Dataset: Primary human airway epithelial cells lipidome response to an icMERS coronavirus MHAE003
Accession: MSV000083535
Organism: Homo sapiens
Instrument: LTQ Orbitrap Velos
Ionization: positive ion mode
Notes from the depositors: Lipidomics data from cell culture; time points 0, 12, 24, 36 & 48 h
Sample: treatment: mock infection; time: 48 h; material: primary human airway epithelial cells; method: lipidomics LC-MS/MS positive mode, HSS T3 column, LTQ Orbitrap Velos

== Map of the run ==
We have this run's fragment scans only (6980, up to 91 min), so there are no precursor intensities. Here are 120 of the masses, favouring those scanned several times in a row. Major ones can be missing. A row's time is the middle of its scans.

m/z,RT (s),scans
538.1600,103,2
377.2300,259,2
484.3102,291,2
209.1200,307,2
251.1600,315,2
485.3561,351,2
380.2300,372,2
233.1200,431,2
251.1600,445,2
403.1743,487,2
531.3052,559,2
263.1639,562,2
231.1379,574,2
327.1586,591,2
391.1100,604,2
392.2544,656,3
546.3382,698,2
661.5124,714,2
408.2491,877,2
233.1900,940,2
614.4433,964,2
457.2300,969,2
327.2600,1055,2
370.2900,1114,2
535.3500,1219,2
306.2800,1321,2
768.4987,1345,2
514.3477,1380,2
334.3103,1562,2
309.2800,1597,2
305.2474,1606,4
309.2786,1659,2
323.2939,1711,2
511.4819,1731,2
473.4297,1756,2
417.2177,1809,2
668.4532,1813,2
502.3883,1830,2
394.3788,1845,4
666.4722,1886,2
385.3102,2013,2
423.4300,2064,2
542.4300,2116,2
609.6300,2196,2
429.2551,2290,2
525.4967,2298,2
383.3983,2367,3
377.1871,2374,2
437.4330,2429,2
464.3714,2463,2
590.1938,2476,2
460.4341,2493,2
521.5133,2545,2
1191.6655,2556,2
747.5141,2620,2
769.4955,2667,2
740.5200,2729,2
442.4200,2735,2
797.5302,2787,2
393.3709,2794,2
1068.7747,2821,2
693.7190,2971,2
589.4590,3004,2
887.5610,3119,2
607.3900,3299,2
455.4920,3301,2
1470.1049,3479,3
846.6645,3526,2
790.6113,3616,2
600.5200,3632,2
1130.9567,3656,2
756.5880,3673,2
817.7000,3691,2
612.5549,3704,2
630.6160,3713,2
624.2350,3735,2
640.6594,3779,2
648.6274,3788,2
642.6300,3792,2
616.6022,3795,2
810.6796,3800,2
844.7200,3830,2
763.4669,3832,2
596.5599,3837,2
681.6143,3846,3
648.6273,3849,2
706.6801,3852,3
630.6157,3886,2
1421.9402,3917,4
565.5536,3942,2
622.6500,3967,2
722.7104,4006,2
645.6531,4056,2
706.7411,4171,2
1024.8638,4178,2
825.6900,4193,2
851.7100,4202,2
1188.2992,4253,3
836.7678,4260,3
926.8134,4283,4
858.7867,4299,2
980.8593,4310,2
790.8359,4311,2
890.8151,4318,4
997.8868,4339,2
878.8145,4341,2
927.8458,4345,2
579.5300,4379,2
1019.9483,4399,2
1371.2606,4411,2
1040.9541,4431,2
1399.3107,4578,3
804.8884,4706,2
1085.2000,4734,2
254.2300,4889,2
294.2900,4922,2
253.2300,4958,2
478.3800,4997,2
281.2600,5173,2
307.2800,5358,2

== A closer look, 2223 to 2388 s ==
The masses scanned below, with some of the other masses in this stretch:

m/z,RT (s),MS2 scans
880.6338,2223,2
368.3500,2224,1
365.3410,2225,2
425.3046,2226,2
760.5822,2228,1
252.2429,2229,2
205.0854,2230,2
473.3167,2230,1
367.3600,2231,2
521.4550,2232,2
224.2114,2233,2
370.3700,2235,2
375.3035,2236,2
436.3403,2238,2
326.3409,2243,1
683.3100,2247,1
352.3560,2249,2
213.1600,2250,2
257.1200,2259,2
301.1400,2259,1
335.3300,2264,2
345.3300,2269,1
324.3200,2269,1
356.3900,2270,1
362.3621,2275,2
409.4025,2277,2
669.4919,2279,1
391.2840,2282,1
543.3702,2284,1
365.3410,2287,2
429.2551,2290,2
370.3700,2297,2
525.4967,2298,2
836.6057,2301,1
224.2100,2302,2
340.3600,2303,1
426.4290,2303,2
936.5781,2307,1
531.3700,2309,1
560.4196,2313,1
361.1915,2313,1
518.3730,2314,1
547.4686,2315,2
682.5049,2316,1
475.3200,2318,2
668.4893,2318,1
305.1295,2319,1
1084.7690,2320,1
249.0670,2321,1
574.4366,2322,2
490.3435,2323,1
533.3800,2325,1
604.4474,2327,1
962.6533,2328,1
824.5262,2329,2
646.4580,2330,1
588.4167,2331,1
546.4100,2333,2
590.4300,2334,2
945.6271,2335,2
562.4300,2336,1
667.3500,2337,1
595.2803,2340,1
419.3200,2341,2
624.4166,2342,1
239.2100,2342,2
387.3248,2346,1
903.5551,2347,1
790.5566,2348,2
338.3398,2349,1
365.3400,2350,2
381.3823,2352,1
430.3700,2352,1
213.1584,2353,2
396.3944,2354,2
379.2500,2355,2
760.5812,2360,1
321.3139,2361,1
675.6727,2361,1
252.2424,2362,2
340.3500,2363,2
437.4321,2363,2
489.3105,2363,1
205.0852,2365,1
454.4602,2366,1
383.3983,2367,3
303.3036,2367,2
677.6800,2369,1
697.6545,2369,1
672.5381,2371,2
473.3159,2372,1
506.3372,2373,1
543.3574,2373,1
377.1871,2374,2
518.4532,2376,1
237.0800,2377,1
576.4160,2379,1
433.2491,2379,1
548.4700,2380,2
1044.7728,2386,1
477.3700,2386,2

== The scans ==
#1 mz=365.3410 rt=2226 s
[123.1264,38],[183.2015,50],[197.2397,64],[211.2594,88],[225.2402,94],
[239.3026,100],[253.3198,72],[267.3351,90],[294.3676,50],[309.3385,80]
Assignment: Ion formula C24H45O2+; adduct and structure open. This scan alone may not settle the call. Some main peaks are unassigned, so the spectrum may be mixed.

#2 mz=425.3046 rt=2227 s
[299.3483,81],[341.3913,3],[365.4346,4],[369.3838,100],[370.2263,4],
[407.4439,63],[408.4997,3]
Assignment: Ion formula C28H41O3+; adduct and structure open. This scan alone may not settle the call. Some main peaks are unassigned, so the spectrum may be mixed.

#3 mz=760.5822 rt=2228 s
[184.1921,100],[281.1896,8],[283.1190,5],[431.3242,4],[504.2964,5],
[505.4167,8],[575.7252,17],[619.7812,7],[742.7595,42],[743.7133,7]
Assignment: Ion formula probably C42H83NO8P+. This scan alone may not settle the call. Some main peaks are unassigned, so the spectrum may be mixed.

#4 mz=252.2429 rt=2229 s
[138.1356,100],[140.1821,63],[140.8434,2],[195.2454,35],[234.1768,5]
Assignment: Ion formula C15H30N3+; adduct and structure open. This scan alone may not settle the call. Some main peaks are unassigned, so the spectrum may be mixed.

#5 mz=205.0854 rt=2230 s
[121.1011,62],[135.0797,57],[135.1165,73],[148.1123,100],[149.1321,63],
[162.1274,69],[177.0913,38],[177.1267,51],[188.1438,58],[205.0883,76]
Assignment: Ion formula probably C12H13O3+. This scan alone may not settle the call.

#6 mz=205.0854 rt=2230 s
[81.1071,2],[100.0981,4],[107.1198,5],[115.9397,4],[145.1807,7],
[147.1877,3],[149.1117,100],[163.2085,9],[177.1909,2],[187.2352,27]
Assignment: Ion formula C12H13O3+; adduct and structure open. This scan alone may not settle the call. Some main peaks are unassigned, so the spectrum may be mixed.

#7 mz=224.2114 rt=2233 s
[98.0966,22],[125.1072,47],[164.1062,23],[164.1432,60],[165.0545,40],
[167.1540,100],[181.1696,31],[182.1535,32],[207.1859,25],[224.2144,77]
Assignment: Ion formula probably C13H26N3+. The call may need more than this one scan.
Fragment ions: 98.0966 = C6H12N+ (loss of C7H14N2); 125.1072 = C7H13N2+ (loss of C6H13N); 164.1432 = C11H18N+ (loss of C2H8N2); 167.1540 = C10H19N2+ (loss of C3H7N); 181.1696 = C11H21N2+ (loss of C2H5N); 207.1859 = C13H23N2+ (loss of NH3); 224.2144 = precursor

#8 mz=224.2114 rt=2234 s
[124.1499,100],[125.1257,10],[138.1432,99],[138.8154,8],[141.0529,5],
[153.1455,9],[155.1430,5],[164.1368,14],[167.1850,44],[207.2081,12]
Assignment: Ion formula probably C13H26N3+. This scan alone may not settle the call. Some main peaks are unassigned, so the spectrum may be mixed.

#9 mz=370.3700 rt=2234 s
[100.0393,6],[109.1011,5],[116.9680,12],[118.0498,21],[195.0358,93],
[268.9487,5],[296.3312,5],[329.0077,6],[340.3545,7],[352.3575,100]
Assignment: Fragments with one fitting formula: 118.0498 C4H8NO3+, 100.0393 C4H6NO2+.

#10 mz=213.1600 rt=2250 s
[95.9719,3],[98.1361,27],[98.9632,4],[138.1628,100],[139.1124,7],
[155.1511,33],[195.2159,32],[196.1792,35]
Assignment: Ion formula C11H21N2O2+; adduct and structure open. This scan alone may not settle the call. Some main peaks are unassigned, so the spectrum may be mixed.

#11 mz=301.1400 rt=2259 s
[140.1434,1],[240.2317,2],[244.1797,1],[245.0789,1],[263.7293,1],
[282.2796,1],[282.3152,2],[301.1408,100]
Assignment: Ion formula probably C16H22NaO4+. Another ion of the same compound would help confirm this.

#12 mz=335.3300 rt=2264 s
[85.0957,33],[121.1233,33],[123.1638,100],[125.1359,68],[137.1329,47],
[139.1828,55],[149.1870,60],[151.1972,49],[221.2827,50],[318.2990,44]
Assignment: Ion formula C23H43O+; adduct and structure open. This scan alone may not settle the call. Some main peaks are unassigned, so the spectrum may be mixed.

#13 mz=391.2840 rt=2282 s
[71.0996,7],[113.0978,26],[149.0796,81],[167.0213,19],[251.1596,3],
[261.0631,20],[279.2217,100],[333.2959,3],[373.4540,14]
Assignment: Ion formula probably C24H39O4+. This scan alone may not settle the call. Some main peaks are unassigned, so the spectrum may be mixed.

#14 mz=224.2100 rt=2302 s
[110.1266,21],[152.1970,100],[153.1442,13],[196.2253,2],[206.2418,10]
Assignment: Ion formula probably C13H26N3+. This scan alone may not settle the call. Some main peaks are unassigned, so the spectrum may be mixed.

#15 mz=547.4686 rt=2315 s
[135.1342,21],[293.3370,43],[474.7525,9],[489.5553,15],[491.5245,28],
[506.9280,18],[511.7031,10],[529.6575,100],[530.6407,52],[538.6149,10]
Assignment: Ion formula C35H63O4+; adduct and structure open. This scan alone may not settle the call.

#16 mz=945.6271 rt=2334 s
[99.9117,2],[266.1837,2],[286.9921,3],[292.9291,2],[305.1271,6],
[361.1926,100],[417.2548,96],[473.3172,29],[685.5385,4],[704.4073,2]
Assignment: Ion formula probably C58H91O6P2+. Likely class: Benzene and substituted derivatives.
Fragment ions: 305.1271 = C10H27O6P2+
Ranked candidates for C29H45O3P [2M+H]+: 0.29 bis(2,4-ditert-butylphenyl) methyl phosphite, COP(Oc1ccc(C(C)(C)C)cc1C(C)(C)C)Oc1ccc(C(C)(C)C)cc1C(C)(C)C; 0.11 CC(C)(C)c1ccc(OP(C)(=O)Oc2ccc(C(C)(C)C)cc2C(C)(C)C)c(C(C)(C)C)c1; 0.60 none of these

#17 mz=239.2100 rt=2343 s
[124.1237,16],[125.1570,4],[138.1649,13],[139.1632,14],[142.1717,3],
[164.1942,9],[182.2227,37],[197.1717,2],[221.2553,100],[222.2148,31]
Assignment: Ion formula C14H27N2O+; adduct and structure open. This scan alone may not settle the call. Some main peaks are unassigned, so the spectrum may be mixed.

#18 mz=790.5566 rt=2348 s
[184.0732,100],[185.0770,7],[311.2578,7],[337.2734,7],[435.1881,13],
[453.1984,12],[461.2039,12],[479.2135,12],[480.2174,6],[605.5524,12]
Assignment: C42H81NO10P+; most likely C42H80NO10P as [M+H]+. No structure assigned. Likely class: Glycerophospholipids.
Fragment ions: 184.0732 = C5H15NO4P+; 311.2578 = C19H35O3+; 337.2734 = C21H37O3+; 605.5524 = C39H73O4+ (loss of C3H8NO6P)

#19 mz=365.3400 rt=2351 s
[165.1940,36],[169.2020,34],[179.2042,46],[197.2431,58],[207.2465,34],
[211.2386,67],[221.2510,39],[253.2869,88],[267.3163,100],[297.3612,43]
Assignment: Ion formula C24H45O2+; adduct and structure open. This scan alone may not settle the call. Some main peaks are unassigned, so the spectrum may be mixed.

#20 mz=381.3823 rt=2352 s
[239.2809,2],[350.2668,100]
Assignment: Ion formula probably C24H49N2O+. This scan alone may not settle the call. Some main peaks are unassigned, so the spectrum may be mixed.

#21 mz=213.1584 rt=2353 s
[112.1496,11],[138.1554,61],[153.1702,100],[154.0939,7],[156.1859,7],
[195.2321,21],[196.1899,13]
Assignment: Ion formula C11H21N2O2+; adduct and structure open. This scan alone may not settle the call. Some main peaks are unassigned, so the spectrum may be mixed.

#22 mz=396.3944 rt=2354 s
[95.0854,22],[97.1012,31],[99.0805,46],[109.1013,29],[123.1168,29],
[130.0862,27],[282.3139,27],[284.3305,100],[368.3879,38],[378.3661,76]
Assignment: Fragments with one fitting formula: 123.1168 C9H15+, 109.1013 C8H13+, 97.1012 C7H13+, 95.0854 C7H11+.

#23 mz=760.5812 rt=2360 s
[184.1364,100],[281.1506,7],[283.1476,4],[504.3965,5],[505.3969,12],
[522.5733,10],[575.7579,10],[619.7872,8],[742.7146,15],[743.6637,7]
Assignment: Ion formula probably C42H83NO8P+. Likely class: Glycerophospholipids.
Fragment ions: 281.1506 = C12H26O5P+

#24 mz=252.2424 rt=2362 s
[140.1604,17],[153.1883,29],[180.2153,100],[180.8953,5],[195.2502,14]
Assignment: Ion formula C15H30N3+; adduct and structure open. This scan alone may not settle the call. Some main peaks are unassigned, so the spectrum may be mixed.

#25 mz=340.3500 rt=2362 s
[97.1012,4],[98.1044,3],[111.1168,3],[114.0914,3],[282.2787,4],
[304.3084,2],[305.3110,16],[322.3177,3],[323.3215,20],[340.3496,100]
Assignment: Fragments with one fitting formula: 111.1168 C8H15+, 97.1012 C7H13+.

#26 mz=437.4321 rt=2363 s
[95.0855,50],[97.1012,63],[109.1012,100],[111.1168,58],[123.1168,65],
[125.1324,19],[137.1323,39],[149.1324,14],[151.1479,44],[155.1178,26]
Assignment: C29H57O2+; most likely C29H56O2 as [M+H]+. No structure assigned.
Fragment ions: 95.0855 = C7H11+; 97.1012 = C7H13+; 109.1012 = C8H13+; 111.1168 = C8H15+; 123.1168 = C9H15+; 125.1324 = C9H17+; 137.1323 = C10H17+; 149.1324 = C11H17+; 151.1479 = C11H19+

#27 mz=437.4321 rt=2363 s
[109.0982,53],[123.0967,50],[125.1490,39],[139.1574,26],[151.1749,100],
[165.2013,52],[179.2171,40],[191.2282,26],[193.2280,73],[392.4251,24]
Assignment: Ion formula C29H57O2+; adduct and structure open. This scan alone may not settle the call. Some main peaks are unassigned, so the spectrum may be mixed.

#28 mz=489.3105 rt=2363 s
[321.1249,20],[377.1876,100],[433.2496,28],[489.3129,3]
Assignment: C29H46O4P+; most likely C29H45O4P as [M+H]+. No structure assigned.
Fragment ions: 321.1249 = C17H22O4P+ (loss of C12H24); 377.1876 = C21H30O4P+ (loss of C8H16); 433.2496 = C25H38O4P+ (loss of C4H8); 489.3129 = precursor
Ranked candidates for C29H45O4P [M+H]+: 0.31 bis(2,4-ditert-butylphenyl) methyl phosphate, COP(=O)(Oc1ccc(C(C)(C)C)cc1C(C)(C)C)Oc1ccc(C(C)(C)C)cc1C(C)(C)C; 0.69 none of these

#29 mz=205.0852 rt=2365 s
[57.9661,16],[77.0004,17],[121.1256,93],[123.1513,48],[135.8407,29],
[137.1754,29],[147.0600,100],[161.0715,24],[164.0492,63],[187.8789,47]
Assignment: Ion formula probably C12H13O3+. This scan alone may not settle the call. Some main peaks are unassigned, so the spectrum may be mixed.

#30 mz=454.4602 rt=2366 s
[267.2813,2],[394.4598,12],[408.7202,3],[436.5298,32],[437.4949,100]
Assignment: Ion formula probably C29H60NO2+. This scan alone may not settle the call. Some main peaks are unassigned, so the spectrum may be mixed.

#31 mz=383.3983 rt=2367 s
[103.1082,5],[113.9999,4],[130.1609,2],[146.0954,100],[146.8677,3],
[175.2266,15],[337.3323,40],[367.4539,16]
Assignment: Ion formula C24H51N2O+; adduct and structure open. This scan alone may not settle the call.

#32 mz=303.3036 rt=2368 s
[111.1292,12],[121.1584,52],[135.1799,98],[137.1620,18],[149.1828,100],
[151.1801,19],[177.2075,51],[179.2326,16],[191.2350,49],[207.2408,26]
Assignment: Ion formula C22H39+; adduct and structure open. This scan alone may not settle the call. Some main peaks are unassigned, so the spectrum may be mixed.

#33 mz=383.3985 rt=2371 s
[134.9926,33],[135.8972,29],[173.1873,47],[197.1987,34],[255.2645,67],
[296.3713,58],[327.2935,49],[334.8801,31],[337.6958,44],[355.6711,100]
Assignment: Ion formula C24H51N2O+; adduct and structure open. This scan alone may not settle the call. Some main peaks are unassigned, so the spectrum may be mixed.

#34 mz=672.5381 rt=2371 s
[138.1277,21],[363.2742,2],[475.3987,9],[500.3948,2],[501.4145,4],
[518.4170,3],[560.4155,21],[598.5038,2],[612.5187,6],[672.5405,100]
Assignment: Likely inorganic or metal-containing ion. This scan alone may not settle the call.

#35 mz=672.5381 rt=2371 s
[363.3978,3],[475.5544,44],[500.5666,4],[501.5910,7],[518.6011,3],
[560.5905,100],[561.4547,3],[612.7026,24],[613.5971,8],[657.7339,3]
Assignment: Likely inorganic or metal-containing ion.

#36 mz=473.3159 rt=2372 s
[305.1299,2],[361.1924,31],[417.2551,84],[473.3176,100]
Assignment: C29H46O3P+; most likely C29H45O3P as [M+H]+. No structure assigned. Likely class: Benzene and substituted derivatives.
Fragment ions: 361.1924 = C21H30O3P+ (loss of C8H16); 417.2551 = C25H38O3P+ (loss of C4H8); 473.3176 = precursor

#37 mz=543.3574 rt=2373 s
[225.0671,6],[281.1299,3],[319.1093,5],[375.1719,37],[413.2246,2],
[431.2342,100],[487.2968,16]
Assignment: C33H52O4P+; most likely C33H51O4P as [M+H]+. No structure assigned.
Fragment ions: 225.0671 = C11H14O3P+; 319.1093 = C17H20O4P+; 375.1719 = C21H28O4P+ (loss of C12H24); 431.2342 = C25H36O4P+ (loss of C8H16); 487.2968 = C29H44O4P+ (loss of C4H8)
Ranked candidates for C33H51O4P [M+H]+: 0.14 CCC(C)OP1(=O)Oc2c(cc(C(C)(C)C)cc2C(C)(C)C)Cc2cc(C(C)(C)C)cc(C(C)(C)C)c2O1; 0.86 none of these

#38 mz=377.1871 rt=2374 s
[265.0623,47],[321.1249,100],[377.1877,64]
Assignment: Ion formula probably C21H30O4P+. Likely class: Organic phosphoric acids and derivatives.
Fragment ions: 265.0623 = C13H14O4P+ (loss of C8H16); 321.1249 = C17H22O4P+ (loss of C4H8); 377.1877 = precursor
Ranked candidates for C21H29O4P [M+H]+: 0.13 bis(4-tert-butylphenyl) methyl phosphate, COP(=O)(Oc1ccc(C(C)(C)C)cc1)Oc1ccc(C(C)(C)C)cc1; 0.04 bis(2-tert-butylphenyl) methyl phosphate, COP(=O)(Oc1ccccc1C(C)(C)C)Oc1ccccc1C(C)(C)C; 0.83 none of these

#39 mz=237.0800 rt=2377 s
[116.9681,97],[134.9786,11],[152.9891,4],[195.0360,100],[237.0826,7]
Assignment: Likely inorganic or metal-containing ion.

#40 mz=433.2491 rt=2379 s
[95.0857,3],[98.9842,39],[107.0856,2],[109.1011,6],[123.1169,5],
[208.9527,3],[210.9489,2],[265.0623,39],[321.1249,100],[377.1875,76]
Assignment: C25H38O4P+; most likely C25H37O4P as [M+H]+. No structure assigned.
Fragment ions: 98.9842 = H4O4P+; 109.1011 = C8H13+; 123.1169 = C9H15+; 265.0623 = C13H14O4P+ (loss of C12H24); 321.1249 = C17H22O4P+ (loss of C8H16); 377.1875 = C21H30O4P+ (loss of C4H8)

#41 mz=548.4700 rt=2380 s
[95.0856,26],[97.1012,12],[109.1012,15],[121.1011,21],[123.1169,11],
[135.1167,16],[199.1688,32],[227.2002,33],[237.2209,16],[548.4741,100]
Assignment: Tentative formulas, best first: C34H62NO4+ 0.13. Fragments with one fitting formula: 135.1167 C10H15+, 123.1169 C9H15+, 121.1011 C9H13+, 109.1012 C8H13+, 97.1012 C7H13+, 95.0856 C7H11+.

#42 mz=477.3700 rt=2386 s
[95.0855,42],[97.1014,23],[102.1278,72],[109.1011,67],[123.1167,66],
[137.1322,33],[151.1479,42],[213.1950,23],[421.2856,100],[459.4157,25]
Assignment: Fragments with one fitting formula: 151.1479 C11H19+, 137.1322 C10H17+, 123.1167 C9H15+, 109.1011 C8H13+, 102.1278 C6H16N+, 97.1014 C7H13+, 95.0855 C7H11+.

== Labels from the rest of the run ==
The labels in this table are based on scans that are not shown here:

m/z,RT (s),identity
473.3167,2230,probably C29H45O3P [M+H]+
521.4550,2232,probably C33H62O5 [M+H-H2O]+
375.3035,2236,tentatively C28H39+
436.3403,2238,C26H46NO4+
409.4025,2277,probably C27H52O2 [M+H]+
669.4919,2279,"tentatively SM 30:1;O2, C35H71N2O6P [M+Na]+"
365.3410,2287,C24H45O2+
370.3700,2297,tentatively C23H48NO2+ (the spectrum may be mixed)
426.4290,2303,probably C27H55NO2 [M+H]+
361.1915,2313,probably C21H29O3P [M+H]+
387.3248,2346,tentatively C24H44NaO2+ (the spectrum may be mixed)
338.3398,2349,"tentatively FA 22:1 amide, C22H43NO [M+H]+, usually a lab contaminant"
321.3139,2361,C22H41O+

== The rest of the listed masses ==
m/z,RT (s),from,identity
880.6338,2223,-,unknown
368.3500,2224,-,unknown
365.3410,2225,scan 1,probably C24H45O2+ (the spectrum may be mixed)
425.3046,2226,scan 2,probably C28H41O3+ (the spectrum may be mixed)
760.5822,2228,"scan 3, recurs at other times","tentatively C42H83NO8P+ (the spectrum may be mixed) (perhaps background, or a peak's tail)"
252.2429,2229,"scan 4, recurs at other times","probably C15H30N3+ (the spectrum may be mixed) (perhaps background, or a peak's tail)"
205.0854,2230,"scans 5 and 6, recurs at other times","tentatively C12H13O3+ (perhaps background, or a peak's tail)"
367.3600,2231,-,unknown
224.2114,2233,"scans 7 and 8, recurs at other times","tentatively C13H26N3+ (perhaps background, or a peak's tail)"
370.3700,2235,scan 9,unknown
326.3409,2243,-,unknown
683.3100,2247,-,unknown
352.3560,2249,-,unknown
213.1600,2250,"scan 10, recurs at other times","probably C11H21N2O2+ (the spectrum may be mixed) (perhaps background, or a peak's tail)"
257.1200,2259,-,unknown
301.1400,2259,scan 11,tentatively C16H22NaO4+
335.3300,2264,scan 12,probably C23H43O+ (the spectrum may be mixed)
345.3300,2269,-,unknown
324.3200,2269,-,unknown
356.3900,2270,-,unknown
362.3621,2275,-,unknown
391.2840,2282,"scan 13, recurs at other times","tentatively C24H39O4+ (the spectrum may be mixed) (perhaps background, or a peak's tail)"
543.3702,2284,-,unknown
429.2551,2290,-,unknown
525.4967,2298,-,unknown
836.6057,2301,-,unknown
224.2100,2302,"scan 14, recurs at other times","tentatively C13H26N3+ (the spectrum may be mixed) (perhaps background, or a peak's tail)"
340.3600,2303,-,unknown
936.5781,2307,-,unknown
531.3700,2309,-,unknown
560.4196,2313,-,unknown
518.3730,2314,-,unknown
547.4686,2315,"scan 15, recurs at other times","probably C35H63O4+ (perhaps background, or a peak's tail)"
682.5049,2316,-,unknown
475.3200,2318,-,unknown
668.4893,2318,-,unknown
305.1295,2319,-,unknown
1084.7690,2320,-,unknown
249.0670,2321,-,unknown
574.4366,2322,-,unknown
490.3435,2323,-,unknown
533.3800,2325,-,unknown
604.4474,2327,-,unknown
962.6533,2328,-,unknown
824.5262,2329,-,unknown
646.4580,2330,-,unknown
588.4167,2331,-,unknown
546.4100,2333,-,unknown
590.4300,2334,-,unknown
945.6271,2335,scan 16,tentatively C58H91O6P2+
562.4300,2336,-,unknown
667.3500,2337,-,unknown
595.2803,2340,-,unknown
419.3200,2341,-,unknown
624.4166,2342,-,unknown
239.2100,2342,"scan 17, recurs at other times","probably C14H27N2O+ (the spectrum may be mixed) (perhaps background, or a peak's tail)"
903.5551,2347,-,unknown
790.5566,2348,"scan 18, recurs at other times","probably C42H80NO10P [M+H]+ (perhaps background, or a peak's tail)"
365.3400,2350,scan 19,probably C24H45O2+ (the spectrum may be mixed)
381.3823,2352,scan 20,tentatively C24H49N2O+ (the spectrum may be mixed)
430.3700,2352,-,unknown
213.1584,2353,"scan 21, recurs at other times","probably C11H21N2O2+ (the spectrum may be mixed) (perhaps background, or a peak's tail)"
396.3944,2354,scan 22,unknown
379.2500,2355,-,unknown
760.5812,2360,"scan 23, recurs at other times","tentatively C42H83NO8P+ (perhaps background, or a peak's tail)"
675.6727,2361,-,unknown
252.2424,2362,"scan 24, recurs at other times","probably C15H30N3+ (the spectrum may be mixed) (perhaps background, or a peak's tail)"
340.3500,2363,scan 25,unknown
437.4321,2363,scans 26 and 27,probably C29H56O2 [M+H]+
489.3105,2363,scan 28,probably C29H45O4P [M+H]+
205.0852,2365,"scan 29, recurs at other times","tentatively C12H13O3+ (the spectrum may be mixed) (perhaps background, or a peak's tail)"
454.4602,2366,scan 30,tentatively C29H60NO2+ (the spectrum may be mixed)
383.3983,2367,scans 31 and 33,probably C24H51N2O+
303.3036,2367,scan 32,probably C22H39+ (the spectrum may be mixed)
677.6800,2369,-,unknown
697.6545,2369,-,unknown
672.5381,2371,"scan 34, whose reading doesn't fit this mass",unknown
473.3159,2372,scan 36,probably C29H45O3P [M+H]+
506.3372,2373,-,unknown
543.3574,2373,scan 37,probably C33H51O4P [M+H]+
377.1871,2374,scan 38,tentatively C21H30O4P+
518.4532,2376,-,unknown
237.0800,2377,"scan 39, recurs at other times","probably an inorganic or metal-containing ion (perhaps background, or a peak's tail)"
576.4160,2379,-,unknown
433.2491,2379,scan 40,probably C25H37O4P [M+H]+
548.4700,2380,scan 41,unknown
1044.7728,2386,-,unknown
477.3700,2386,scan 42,unknown